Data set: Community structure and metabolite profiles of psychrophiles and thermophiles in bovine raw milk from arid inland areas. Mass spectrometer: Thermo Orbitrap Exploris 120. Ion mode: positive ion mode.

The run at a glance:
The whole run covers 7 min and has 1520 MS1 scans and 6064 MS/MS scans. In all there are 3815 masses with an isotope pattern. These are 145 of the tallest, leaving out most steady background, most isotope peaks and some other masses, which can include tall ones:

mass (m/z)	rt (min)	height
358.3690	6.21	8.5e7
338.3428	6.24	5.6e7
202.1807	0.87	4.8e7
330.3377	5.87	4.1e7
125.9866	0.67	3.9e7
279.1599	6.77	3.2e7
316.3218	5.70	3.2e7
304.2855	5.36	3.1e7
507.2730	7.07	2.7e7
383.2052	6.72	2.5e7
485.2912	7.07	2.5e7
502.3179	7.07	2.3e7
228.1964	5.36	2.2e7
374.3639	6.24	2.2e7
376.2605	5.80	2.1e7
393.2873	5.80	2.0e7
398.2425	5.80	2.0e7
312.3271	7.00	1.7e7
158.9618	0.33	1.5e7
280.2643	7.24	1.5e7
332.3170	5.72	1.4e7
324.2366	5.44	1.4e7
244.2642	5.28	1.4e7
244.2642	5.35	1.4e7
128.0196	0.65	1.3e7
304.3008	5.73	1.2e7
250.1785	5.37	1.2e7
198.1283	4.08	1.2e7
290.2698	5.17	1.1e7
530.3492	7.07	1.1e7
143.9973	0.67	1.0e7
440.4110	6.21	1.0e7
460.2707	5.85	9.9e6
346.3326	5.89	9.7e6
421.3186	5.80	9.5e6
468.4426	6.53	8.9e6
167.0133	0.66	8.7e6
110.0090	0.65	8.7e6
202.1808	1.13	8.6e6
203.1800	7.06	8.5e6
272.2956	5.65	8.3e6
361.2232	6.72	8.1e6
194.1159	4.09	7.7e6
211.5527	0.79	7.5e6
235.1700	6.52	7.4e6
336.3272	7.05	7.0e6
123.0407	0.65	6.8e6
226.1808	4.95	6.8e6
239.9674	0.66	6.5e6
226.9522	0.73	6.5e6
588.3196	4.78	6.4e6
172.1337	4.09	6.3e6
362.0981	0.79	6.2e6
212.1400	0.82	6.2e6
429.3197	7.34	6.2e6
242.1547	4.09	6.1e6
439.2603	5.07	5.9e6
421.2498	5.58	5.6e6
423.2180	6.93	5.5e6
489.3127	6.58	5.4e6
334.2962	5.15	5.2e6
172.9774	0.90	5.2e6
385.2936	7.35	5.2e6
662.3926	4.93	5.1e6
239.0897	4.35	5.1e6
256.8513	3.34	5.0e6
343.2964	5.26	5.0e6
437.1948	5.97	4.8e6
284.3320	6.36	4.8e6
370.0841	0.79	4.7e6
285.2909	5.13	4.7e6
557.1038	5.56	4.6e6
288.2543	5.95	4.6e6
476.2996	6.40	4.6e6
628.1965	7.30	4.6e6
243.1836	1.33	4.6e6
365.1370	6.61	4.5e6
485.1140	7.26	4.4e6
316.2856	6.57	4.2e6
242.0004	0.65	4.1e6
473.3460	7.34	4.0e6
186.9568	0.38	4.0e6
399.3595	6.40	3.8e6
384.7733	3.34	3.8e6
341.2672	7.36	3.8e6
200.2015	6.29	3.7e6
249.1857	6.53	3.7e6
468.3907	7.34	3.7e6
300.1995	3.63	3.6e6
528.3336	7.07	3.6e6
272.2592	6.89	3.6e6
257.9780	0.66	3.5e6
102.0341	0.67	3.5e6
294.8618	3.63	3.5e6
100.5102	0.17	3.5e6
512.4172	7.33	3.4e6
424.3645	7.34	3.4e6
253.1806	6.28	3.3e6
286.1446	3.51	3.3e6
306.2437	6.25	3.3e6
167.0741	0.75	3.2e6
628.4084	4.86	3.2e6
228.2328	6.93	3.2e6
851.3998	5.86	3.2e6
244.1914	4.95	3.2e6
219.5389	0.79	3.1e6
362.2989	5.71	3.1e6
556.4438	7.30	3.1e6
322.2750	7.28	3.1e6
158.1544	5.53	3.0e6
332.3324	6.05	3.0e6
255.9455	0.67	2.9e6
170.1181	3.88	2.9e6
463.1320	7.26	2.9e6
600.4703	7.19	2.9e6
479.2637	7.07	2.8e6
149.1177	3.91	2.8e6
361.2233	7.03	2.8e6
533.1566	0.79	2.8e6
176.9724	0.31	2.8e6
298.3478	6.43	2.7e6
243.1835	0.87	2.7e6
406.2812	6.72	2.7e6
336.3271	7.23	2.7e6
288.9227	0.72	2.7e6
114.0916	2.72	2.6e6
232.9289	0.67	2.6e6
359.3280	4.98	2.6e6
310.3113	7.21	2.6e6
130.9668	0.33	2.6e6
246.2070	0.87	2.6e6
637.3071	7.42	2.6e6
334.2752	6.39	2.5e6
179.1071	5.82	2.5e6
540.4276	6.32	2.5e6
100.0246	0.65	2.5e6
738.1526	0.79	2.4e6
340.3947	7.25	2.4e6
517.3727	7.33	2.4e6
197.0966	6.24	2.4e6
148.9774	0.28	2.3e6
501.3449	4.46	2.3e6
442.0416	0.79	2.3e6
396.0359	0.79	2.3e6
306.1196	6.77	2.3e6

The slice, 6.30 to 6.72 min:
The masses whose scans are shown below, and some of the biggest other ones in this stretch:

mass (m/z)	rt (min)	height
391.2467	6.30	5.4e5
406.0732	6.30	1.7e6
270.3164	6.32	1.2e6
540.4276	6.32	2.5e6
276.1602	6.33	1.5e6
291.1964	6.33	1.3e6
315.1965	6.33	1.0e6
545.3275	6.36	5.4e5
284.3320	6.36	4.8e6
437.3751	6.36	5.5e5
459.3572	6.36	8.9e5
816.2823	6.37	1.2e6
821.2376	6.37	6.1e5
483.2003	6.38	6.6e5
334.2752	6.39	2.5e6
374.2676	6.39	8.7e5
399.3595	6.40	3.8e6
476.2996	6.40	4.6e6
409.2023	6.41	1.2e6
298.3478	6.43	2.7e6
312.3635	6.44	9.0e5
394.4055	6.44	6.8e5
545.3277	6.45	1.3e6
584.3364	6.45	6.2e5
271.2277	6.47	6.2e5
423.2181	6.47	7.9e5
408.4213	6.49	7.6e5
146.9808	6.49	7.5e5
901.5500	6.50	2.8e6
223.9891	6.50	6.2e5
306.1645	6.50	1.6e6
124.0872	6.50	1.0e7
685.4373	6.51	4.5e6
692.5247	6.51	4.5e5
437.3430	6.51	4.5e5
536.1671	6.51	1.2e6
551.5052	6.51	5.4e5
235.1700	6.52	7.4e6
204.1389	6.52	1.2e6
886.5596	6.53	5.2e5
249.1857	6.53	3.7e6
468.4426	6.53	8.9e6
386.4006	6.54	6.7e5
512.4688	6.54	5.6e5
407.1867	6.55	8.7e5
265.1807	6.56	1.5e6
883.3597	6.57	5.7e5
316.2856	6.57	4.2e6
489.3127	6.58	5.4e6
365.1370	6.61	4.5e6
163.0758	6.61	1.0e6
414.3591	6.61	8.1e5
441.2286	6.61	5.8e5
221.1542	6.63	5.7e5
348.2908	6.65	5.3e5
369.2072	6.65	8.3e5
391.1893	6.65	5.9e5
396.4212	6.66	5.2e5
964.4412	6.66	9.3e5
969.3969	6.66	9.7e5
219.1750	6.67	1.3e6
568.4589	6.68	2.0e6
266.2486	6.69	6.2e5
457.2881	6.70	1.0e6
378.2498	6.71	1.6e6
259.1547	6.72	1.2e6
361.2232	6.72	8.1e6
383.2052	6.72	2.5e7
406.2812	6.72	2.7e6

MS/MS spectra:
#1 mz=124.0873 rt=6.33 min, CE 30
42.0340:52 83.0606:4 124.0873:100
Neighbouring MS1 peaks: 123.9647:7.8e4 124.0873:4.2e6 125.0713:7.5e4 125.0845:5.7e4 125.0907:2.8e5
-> Ion C6H10N3+, likely [M+H]+ of C6H9N3; structure open. (p = 0.92).
Chance of each structure for C6H9N3 [M+H]+: 2,4,6-trimethyl-1,3,5-triazine, Cc1nc(C)nc(C)n1 43%; 3,3'-Iminobispropanenitrile, N#CCCNCCC#N 10%; 2,5-dimethylpyrimidin-4-amine, Cc1ncc(C)c(N)n1 3%; other 44%
Assigned peaks: 124.0873 C6H10N3+ precursor; 83.0606 C4H7N2+ (loss of C2H3N); 42.0340 C2H4N+ (loss of C4H6N2)

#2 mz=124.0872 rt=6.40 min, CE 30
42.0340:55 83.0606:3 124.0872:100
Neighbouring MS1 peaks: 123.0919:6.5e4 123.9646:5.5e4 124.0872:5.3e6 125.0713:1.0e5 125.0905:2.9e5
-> Ion C6H10N3+, likely [M+H]+ of C6H9N3; structure open. (p = 0.92).
Chance of each structure for C6H9N3 [M+H]+: 2,4,6-trimethyl-1,3,5-triazine, Cc1nc(C)nc(C)n1 43%; 3,3'-Iminobispropanenitrile, N#CCCNCCC#N 10%; 2,5-dimethylpyrimidin-4-amine, Cc1ncc(C)c(N)n1 3%; other 44%
Assigned peaks: 124.0872 C6H10N3+ precursor; 83.0606 C4H7N2+ (loss of C2H3N); 42.0340 C2H4N+ (loss of C4H6N2)

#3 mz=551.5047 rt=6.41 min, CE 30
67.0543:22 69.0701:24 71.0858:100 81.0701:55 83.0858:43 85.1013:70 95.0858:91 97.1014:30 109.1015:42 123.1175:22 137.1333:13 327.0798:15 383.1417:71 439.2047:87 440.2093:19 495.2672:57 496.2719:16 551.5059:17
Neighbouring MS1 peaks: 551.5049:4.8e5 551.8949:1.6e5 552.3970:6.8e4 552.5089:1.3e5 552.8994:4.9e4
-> Composition C35H67O4+; not identified further. (p = 0.98). Likely class: Glycerolipids.
Assigned peaks: 551.5059 C35H67O4+ precursor; 137.1333 C10H17+; 123.1175 C9H15+; 109.1015 C8H13+; 97.1014 C7H13+; 95.0858 C7H11+; 85.1013 C6H13+; 83.0858 C6H11+; 81.0701 C6H9+; 71.0858 C5H11+; 69.0701 C5H9+; 67.0543 C5H7+

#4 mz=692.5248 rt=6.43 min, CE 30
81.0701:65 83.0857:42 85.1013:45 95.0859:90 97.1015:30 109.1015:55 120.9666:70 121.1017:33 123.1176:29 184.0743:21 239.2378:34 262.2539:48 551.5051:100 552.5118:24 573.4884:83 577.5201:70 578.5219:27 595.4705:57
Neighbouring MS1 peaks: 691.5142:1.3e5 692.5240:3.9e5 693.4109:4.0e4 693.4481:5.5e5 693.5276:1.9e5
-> Composition C37H75NO8P+; not identified further. (p = 0.99). Likely class: Glycerophospholipids.
Assigned peaks: 595.4705 C32H68O7P+ (loss of C5H7NO); 551.5051 C35H67O4+; 262.2539 C18H32N+; 239.2378 C16H31O+; 184.0743 C5H15NO4P+; 123.1176 C9H15+; 121.1017 C9H13+; 109.1015 C8H13+; 97.1015 C7H13+; 95.0859 C7H11+; 85.1013 C6H13+; 83.0857 C6H11+; 81.0701 C6H9+

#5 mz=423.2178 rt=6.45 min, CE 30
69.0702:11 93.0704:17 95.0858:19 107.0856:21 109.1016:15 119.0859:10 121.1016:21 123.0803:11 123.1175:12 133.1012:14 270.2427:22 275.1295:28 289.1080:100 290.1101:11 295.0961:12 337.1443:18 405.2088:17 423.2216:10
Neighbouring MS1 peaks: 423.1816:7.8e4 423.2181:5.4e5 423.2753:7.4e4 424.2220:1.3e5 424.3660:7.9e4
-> Composition C26H31O5+; not identified further. (p = 0.91).
Assigned peaks: 423.2216 C26H31O5+ precursor; 337.1443 C21H21O4+ (loss of C5H10O); 289.1080 C16H17O5+; 275.1295 C16H19O4+; 133.1012 C10H13+; 123.1175 C9H15+; 123.0803 C8H11O+; 121.1016 C9H13+; 119.0859 C9H11+; 109.1016 C8H13+; 107.0856 C8H11+; 95.0858 C7H11+; 93.0704 C7H9+; 69.0702 C5H9+

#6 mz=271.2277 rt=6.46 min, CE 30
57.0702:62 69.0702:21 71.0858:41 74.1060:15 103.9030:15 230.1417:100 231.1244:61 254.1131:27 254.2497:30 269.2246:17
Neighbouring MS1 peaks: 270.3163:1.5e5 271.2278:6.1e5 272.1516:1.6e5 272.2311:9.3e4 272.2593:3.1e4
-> By mass alone: 71.0858 C5H11+, 69.0702 C5H9+, 57.0702 C4H9+.

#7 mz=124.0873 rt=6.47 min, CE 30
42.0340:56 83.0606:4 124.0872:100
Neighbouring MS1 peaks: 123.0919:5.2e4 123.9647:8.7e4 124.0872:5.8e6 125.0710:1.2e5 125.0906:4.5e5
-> Ion C6H10N3+, likely [M+H]+ of C6H9N3; structure open. (p = 0.92).
Chance of each structure for C6H9N3 [M+H]+: 2,4,6-trimethyl-1,3,5-triazine, Cc1nc(C)nc(C)n1 43%; 3,3'-Iminobispropanenitrile, N#CCCNCCC#N 10%; 2,5-dimethylpyrimidin-4-amine, Cc1ncc(C)c(N)n1 3%; other 44%
Assigned peaks: 124.0872 C6H10N3+ precursor; 83.0606 C4H7N2+ (loss of C2H3N); 42.0340 C2H4N+ (loss of C4H6N2)

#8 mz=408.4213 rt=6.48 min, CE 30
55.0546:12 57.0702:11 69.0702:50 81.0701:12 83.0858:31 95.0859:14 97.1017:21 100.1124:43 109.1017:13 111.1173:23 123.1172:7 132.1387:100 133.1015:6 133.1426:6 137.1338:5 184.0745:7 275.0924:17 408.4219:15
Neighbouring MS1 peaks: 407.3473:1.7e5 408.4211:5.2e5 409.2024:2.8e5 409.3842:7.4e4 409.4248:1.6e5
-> Best ion formula, uncertain: C27H54NO+. (p = 0.51).
Assigned peaks: 408.4219 C27H54NO+ precursor; 137.1338 C10H17+; 133.1015 C10H13+; 132.1387 C7H18NO+; 123.1172 C9H15+; 111.1173 C8H15+; 109.1017 C8H13+; 100.1124 C6H14N+; 97.1017 C7H13+; 95.0859 C7H11+; 83.0858 C6H11+; 81.0701 C6H9+; 69.0702 C5H9+; 57.0702 C4H9+; 55.0546 C4H7+

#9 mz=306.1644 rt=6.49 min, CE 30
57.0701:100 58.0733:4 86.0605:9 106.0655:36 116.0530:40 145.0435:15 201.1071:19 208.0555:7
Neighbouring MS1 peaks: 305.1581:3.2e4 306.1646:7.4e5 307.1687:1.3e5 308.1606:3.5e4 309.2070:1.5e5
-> Level 2: buprofezin | C16H23N3OS | [M+H]+ | C1(=O)N(c2ccccc2)CSC(=NC(C)(C)C)N1C(C)C.
Assigned peaks: 208.0555 C9H10N3OS+ (loss of C7H14); 201.1071 C9H17N2OS+; 145.0435 C5H9N2OS+; 116.0530 C5H10NS+; 106.0655 C7H8N+; 86.0605 C4H8NO+; 57.0701 C4H9+

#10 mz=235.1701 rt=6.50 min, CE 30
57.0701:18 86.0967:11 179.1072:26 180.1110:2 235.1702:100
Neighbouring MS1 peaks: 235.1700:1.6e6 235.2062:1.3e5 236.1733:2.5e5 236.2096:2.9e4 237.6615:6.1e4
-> Precursor loses C4H8 to 179.1072. By mass alone: 86.0967 C5H12N+, 57.0701 C4H9+. Often a marker: 86.0967 (leucine or isoleucine immonium); isomers are possible.

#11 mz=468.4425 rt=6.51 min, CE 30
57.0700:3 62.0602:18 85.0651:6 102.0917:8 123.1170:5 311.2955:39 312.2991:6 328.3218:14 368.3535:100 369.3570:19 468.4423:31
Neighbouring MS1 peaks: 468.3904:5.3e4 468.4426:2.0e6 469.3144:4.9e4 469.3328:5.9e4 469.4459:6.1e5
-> [M+H]+ of C29H57NO3; probably CCCCCCCCCCCCCCCCCC(=O)OCCN1C(C)(C)CC(O)CC1(C)C or a near isomer. (p = 0.71). Likely class: Fatty Acyls.
Assigned peaks: 468.4423 C29H58NO3+ precursor; 368.3535 C23H46NO2+; 328.3218 C20H42NO2+; 311.2955 C20H39O2+; 123.1170 C9H15+; 102.0917 C5H12NO+; 85.0651 C5H9O+; 62.0602 C2H8NO+

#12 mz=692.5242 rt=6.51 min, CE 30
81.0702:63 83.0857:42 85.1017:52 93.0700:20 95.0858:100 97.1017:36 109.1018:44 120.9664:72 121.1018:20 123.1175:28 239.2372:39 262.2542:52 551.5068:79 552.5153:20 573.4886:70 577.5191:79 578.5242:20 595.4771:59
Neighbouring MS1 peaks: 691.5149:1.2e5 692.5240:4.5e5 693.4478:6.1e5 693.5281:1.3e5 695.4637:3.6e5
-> Composition C37H75NO8P+; not identified further. (p = 0.99). Likely class: Glycerophospholipids.
Assigned peaks: 262.2542 C18H32N+; 239.2372 C16H31O+; 123.1175 C9H15+; 121.1018 C9H13+; 109.1018 C8H13+; 97.1017 C7H13+; 95.0858 C7H11+; 93.0700 C7H9+; 85.1017 C6H13+; 83.0857 C6H11+; 81.0702 C6H9+

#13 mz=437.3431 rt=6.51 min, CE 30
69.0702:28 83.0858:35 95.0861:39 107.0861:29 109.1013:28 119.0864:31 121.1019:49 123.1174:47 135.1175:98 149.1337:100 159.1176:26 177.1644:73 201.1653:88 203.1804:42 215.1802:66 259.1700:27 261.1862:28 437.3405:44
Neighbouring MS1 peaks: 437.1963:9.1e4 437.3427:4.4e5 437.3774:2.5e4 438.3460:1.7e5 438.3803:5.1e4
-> Composition C30H45O2+; not identified further. (p = 0.98).
Assigned peaks: 437.3405 C30H45O2+ precursor; 261.1862 C17H25O2+; 259.1700 C17H23O2+; 215.1802 C16H23+; 203.1804 C15H23+; 201.1653 C15H21+; 177.1644 C13H21+; 159.1176 C12H15+; 149.1337 C11H17+; 135.1175 C10H15+; 123.1174 C9H15+; 121.1019 C9H13+; 119.0864 C9H11+; 109.1013 C8H13+; 107.0861 C8H11+; 95.0861 C7H11+; 83.0858 C6H11+; 69.0702 C5H9+

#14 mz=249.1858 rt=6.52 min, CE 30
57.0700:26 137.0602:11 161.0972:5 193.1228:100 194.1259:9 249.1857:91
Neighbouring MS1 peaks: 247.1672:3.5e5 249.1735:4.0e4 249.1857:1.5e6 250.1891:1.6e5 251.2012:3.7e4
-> Likely 3',5'-Bis(tert-butyl)-4'-hydroxyacetophenone, CC(=O)c1cc(C(C)(C)C)c(O)c(C(C)(C)C)c1 (C16H24O2, [M+H]+). (p = 0.75).
Chance of each structure for C16H24O2 [M+H]+: 3',5'-Bis(tert-butyl)-4'-hydroxyacetophenone, CC(=O)c1cc(C(C)(C)C)c(O)c(C(C)(C)C)c1 75%; 1-(3,5-ditert-butyl-2-hydroxyphenyl)ethanone, CC(=O)c1cc(C(C)(C)C)cc(C(C)(C)C)c1O 3%; 7-tert-butyl-2,2,8-trimethyl-3,4-dihydrochromen-6-ol, Cc1c2c(cc(O)c1C(C)(C)C)CCC(C)(C)O2 3%; other 19%
Assigned peaks: 249.1857 C16H25O2+ precursor; 193.1228 C12H17O2+ (loss of C4H8); 161.0972 C11H13O+ (loss of C5H12O); 137.0602 C8H9O2+; 57.0700 C4H9+

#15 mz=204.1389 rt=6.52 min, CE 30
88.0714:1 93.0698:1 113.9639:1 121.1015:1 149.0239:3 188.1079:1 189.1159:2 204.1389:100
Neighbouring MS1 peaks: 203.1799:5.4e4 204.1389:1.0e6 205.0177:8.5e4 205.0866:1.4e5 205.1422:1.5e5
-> Best ion formula, uncertain: C13H18NO+.

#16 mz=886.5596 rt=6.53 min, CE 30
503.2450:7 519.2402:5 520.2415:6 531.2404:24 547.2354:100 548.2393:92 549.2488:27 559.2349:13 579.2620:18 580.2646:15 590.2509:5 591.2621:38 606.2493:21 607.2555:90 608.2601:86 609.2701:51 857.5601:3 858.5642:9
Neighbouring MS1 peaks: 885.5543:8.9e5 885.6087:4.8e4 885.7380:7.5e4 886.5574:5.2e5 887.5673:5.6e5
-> Ion C55H73N4O6+, likely [M+H]+ of C55H72N4O6; structure open. (p = 0.84) Likely class: Tetrapyrroles and derivatives. What was isolated is the M+1 isotope of that ion.

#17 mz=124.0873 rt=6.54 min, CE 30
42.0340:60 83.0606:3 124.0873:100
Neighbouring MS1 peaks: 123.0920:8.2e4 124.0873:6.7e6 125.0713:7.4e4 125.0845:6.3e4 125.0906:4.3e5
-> Ion C6H10N3+, likely [M+H]+ of C6H9N3; structure open. (p = 0.92).
Chance of each structure for C6H9N3 [M+H]+: 2,4,6-trimethyl-1,3,5-triazine, Cc1nc(C)nc(C)n1 43%; 3,3'-Iminobispropanenitrile, N#CCCNCCC#N 10%; 2,5-dimethylpyrimidin-4-amine, Cc1ncc(C)c(N)n1 3%; other 44%
Assigned peaks: 124.0873 C6H10N3+ precursor; 83.0606 C4H7N2+ (loss of C2H3N); 42.0340 C2H4N+ (loss of C4H6N2)

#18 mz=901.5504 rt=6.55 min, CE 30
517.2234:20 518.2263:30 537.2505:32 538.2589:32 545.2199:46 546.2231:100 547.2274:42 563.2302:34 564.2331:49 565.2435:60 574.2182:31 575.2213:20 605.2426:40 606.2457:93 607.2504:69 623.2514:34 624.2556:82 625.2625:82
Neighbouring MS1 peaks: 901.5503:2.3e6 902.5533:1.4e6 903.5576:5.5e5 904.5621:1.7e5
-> Best ion formula, uncertain: C55H73N4O7+. A better scan would help confirm this.

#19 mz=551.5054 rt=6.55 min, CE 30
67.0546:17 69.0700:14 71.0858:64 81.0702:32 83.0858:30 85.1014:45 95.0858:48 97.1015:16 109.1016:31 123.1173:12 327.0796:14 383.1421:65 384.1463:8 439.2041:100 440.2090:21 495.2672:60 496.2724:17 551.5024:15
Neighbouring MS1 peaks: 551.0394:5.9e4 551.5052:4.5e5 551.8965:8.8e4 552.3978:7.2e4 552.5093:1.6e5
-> Composition C35H67O4+; not identified further. (p = 0.98). Likely class: Glycerolipids.
Assigned peaks: 551.5024 C35H67O4+ precursor; 123.1173 C9H15+; 109.1016 C8H13+; 97.1015 C7H13+; 95.0858 C7H11+; 85.1014 C6H13+; 83.0858 C6H11+; 81.0702 C6H9+; 71.0858 C5H11+; 69.0700 C5H9+; 67.0546 C5H7+

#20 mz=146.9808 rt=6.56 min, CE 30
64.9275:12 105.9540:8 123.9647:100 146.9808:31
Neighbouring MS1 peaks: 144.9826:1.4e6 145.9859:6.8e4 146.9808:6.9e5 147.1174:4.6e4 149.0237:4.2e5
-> Probably not a sample metabolite as such: magnesium adduct ion, MgC2H4N2O2Cl+. (p = 0.69)

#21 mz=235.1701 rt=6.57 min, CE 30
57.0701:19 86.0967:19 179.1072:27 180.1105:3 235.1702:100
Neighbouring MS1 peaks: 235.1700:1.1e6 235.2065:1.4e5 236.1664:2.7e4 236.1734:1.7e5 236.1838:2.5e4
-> Precursor loses C4H8 to 179.1072. By mass alone: 86.0967 C5H12N+, 57.0701 C4H9+. Often a marker: 86.0967 (leucine or isoleucine immonium); isomers are possible.

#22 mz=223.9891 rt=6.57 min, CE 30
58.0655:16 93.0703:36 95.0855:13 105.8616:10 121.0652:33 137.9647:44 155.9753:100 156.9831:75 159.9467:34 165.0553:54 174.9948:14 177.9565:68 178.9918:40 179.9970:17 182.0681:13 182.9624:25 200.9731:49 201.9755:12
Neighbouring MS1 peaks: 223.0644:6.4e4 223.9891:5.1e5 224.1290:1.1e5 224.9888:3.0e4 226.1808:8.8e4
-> Likely inorganic or metal-containing ion. A better scan would help confirm this. (p = 0.78)

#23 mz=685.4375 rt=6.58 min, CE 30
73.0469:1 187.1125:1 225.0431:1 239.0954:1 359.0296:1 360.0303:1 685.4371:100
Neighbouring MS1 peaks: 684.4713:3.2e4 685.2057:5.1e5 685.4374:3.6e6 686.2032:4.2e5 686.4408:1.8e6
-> Likely siloxane background ion. A better scan would help confirm this. (p = 0.93)

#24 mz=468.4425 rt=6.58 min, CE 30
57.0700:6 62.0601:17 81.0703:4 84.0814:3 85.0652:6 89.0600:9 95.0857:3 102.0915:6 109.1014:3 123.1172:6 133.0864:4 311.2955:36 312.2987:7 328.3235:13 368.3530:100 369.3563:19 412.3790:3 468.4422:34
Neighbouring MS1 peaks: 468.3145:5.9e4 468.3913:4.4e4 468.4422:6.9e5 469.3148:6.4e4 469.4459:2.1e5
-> Tentatively CCCCCCCCCCCCCCCCCC(=O)OCCN1C(C)(C)CC(O)CC1(C)C or a related isomer (C29H57NO3, [M+H]+). (p = 0.70). Likely class: Fatty Acyls.
Assigned peaks: 468.4422 C29H58NO3+ precursor; 368.3530 C23H46NO2+; 311.2955 C20H39O2+; 123.1172 C9H15+; 102.0915 C5H12NO+; 85.0652 C5H9O+; 81.0703 C6H9+; 62.0601 C2H8NO+; 57.0700 C4H9+

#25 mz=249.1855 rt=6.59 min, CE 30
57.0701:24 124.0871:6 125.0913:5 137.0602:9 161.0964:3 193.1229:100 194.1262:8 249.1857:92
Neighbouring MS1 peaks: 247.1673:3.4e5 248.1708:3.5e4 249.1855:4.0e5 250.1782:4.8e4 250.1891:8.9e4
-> Likely 3',5'-Bis(tert-butyl)-4'-hydroxyacetophenone, CC(=O)c1cc(C(C)(C)C)c(O)c(C(C)(C)C)c1 (C16H24O2, [M+H]+). (p = 0.71).
Chance of each structure for C16H24O2 [M+H]+: 3',5'-Bis(tert-butyl)-4'-hydroxyacetophenone, CC(=O)c1cc(C(C)(C)C)c(O)c(C(C)(C)C)c1 71%; methyl 3,5-ditert-butylbenzoate, COC(=O)c1cc(C(C)(C)C)cc(C(C)(C)C)c1 6%; 3,5-ditert-butyl-2-methoxybenzaldehyde, COc1c(C=O)cc(C(C)(C)C)cc1C(C)(C)C 4%; other 19%
Assigned peaks: 249.1857 C16H25O2+ precursor; 193.1229 C12H17O2+ (loss of C4H8); 137.0602 C8H9O2+; 57.0701 C4H9+

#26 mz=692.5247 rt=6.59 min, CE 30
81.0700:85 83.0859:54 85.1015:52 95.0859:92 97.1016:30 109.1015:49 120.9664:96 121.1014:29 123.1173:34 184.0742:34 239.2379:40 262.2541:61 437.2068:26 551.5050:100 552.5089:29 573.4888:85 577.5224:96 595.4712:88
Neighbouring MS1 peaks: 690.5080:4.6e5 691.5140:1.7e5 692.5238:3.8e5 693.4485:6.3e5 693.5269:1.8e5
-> Composition C37H75NO8P+; not identified further. (p = 0.99). Likely class: Glycerophospholipids.
Assigned peaks: 595.4712 C32H68O7P+ (loss of C5H7NO); 551.5050 C35H67O4+; 262.2541 C18H32N+; 239.2379 C16H31O+; 184.0742 C5H15NO4P+; 123.1173 C9H15+; 121.1014 C9H13+; 109.1015 C8H13+; 97.1016 C7H13+; 95.0859 C7H11+; 85.1015 C6H13+; 83.0859 C6H11+; 81.0700 C6H9+

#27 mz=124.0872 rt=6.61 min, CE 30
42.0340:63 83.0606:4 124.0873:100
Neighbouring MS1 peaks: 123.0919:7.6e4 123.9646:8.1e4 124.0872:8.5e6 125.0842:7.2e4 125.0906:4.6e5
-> Ion C6H10N3+, likely [M+H]+ of C6H9N3; structure open. (p = 0.92).
Chance of each structure for C6H9N3 [M+H]+: 2,4,6-trimethyl-1,3,5-triazine, Cc1nc(C)nc(C)n1 43%; 3,3'-Iminobispropanenitrile, N#CCCNCCC#N 10%; 2,5-dimethylpyrimidin-4-amine, Cc1ncc(C)c(N)n1 3%; other 44%
Assigned peaks: 124.0873 C6H10N3+ precursor; 83.0606 C4H7N2+ (loss of C2H3N); 42.0340 C2H4N+ (loss of C4H6N2)

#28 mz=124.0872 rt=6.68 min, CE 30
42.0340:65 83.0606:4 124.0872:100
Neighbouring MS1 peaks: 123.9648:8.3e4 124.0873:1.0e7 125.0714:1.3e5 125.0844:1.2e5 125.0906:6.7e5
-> Ion C6H10N3+, likely [M+H]+ of C6H9N3; structure open. (p = 0.92).
Chance of each structure for C6H9N3 [M+H]+: 2,4,6-trimethyl-1,3,5-triazine, Cc1nc(C)nc(C)n1 43%; 3,3'-Iminobispropanenitrile, N#CCCNCCC#N 10%; 2,5-dimethylpyrimidin-4-amine, Cc1ncc(C)c(N)n1 3%; other 44%
Assigned peaks: 124.0872 C6H10N3+ precursor; 83.0606 C4H7N2+ (loss of C2H3N); 42.0340 C2H4N+ (loss of C4H6N2)

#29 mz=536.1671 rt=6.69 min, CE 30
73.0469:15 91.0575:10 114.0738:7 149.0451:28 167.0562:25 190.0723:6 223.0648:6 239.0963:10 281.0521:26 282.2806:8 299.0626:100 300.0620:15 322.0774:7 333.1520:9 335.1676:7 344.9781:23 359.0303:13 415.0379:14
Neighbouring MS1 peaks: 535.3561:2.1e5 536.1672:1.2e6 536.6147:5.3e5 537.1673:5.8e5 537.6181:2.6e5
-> By mass alone: 149.0451 C5H9O5+.

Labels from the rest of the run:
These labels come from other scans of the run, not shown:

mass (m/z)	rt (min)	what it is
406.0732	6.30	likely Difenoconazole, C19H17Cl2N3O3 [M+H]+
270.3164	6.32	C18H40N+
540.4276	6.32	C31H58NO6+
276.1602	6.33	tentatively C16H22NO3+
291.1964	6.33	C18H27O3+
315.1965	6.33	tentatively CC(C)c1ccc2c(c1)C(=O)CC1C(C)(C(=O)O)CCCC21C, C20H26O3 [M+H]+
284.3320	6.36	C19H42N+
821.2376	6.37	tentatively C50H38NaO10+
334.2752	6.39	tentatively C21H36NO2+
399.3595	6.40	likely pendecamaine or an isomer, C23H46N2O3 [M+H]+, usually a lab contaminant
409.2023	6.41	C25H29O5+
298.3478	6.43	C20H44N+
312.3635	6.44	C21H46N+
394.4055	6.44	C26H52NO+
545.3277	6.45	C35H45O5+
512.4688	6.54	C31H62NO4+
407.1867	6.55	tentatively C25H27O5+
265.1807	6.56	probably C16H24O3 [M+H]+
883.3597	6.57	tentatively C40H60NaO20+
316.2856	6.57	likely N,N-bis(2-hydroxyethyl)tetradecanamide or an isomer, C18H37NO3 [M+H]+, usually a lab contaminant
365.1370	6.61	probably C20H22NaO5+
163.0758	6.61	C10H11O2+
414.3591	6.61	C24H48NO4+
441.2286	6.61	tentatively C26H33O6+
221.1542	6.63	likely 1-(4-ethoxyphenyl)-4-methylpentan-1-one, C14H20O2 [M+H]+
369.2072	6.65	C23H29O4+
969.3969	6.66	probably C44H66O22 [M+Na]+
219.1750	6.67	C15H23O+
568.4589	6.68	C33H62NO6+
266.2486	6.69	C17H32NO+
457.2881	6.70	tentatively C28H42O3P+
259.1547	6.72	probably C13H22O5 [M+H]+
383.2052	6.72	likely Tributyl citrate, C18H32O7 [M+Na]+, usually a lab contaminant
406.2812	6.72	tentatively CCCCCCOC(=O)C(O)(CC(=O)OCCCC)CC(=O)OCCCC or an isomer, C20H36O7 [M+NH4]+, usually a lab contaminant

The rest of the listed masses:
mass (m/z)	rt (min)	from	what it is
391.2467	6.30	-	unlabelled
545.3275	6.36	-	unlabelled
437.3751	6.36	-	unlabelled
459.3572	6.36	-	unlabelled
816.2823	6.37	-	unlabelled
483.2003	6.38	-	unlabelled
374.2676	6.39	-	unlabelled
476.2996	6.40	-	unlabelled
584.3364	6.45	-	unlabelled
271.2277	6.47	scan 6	unlabelled
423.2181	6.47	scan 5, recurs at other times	C26H31O5+ (perhaps background, or a peak's tail)
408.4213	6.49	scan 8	tentatively C27H54NO+
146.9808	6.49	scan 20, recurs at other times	probably a magnesium adduct ion (perhaps background, or a peak's tail)
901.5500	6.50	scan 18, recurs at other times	tentatively C55H73N4O7+ (perhaps background, or a peak's tail)
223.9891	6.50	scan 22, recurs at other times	probably an inorganic or metal-containing ion (perhaps background, or a peak's tail)
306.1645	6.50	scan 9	putatively buprofezin, C16H23N3OS [M+H]+
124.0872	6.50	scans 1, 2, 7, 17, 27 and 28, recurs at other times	probably C6H9N3 [M+H]+ (perhaps background, or a peak's tail)
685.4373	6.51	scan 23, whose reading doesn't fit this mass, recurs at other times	unlabelled (perhaps background, or a peak's tail)
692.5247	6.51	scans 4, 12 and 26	C37H75NO8P+
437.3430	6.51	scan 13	C30H45O2+
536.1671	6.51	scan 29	unlabelled
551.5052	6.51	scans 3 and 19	C35H67O4+
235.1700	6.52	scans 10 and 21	unlabelled
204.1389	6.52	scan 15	tentatively C13H18NO+
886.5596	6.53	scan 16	perhaps an isotope peak of C55H73N4O6+
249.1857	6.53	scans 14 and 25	likely 3',5'-Bis(tert-butyl)-4'-hydroxyacetophenone, C16H24O2 [M+H]+, usually a lab contaminant
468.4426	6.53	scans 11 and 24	likely CCCCCCCCCCCCCCCCCC(=O)OCCN1C(C)(C)CC(O)CC1(C)C or an isomer, C29H57NO3 [M+H]+, usually a lab contaminant
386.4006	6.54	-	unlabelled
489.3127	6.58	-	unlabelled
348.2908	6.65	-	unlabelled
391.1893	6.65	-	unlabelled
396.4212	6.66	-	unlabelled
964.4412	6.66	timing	probably [M+NH4]+ of the molecule that gives 969.3969 (C44H66O22)
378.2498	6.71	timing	probably [M+NH4]+ of the molecule that gives 383.2052 (likely Tributyl citrate), usually a lab contaminant
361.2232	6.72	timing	probably [M+H]+ of the molecule that gives 383.2052 (likely Tributyl citrate), usually a lab contaminant

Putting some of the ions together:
- At 6.66 min, 2 masses probably come from one molecule, C44H66O22: 969.3969 [M+Na]+ and 964.4412 [M+NH4]+.
- At 6.72 min, 3 masses probably come from one molecule, likely Tributyl citrate (C18H32O7), usually a lab contaminant: 383.2052 [M+Na]+, 361.2232 [M+H]+ and 378.2498 [M+NH4]+.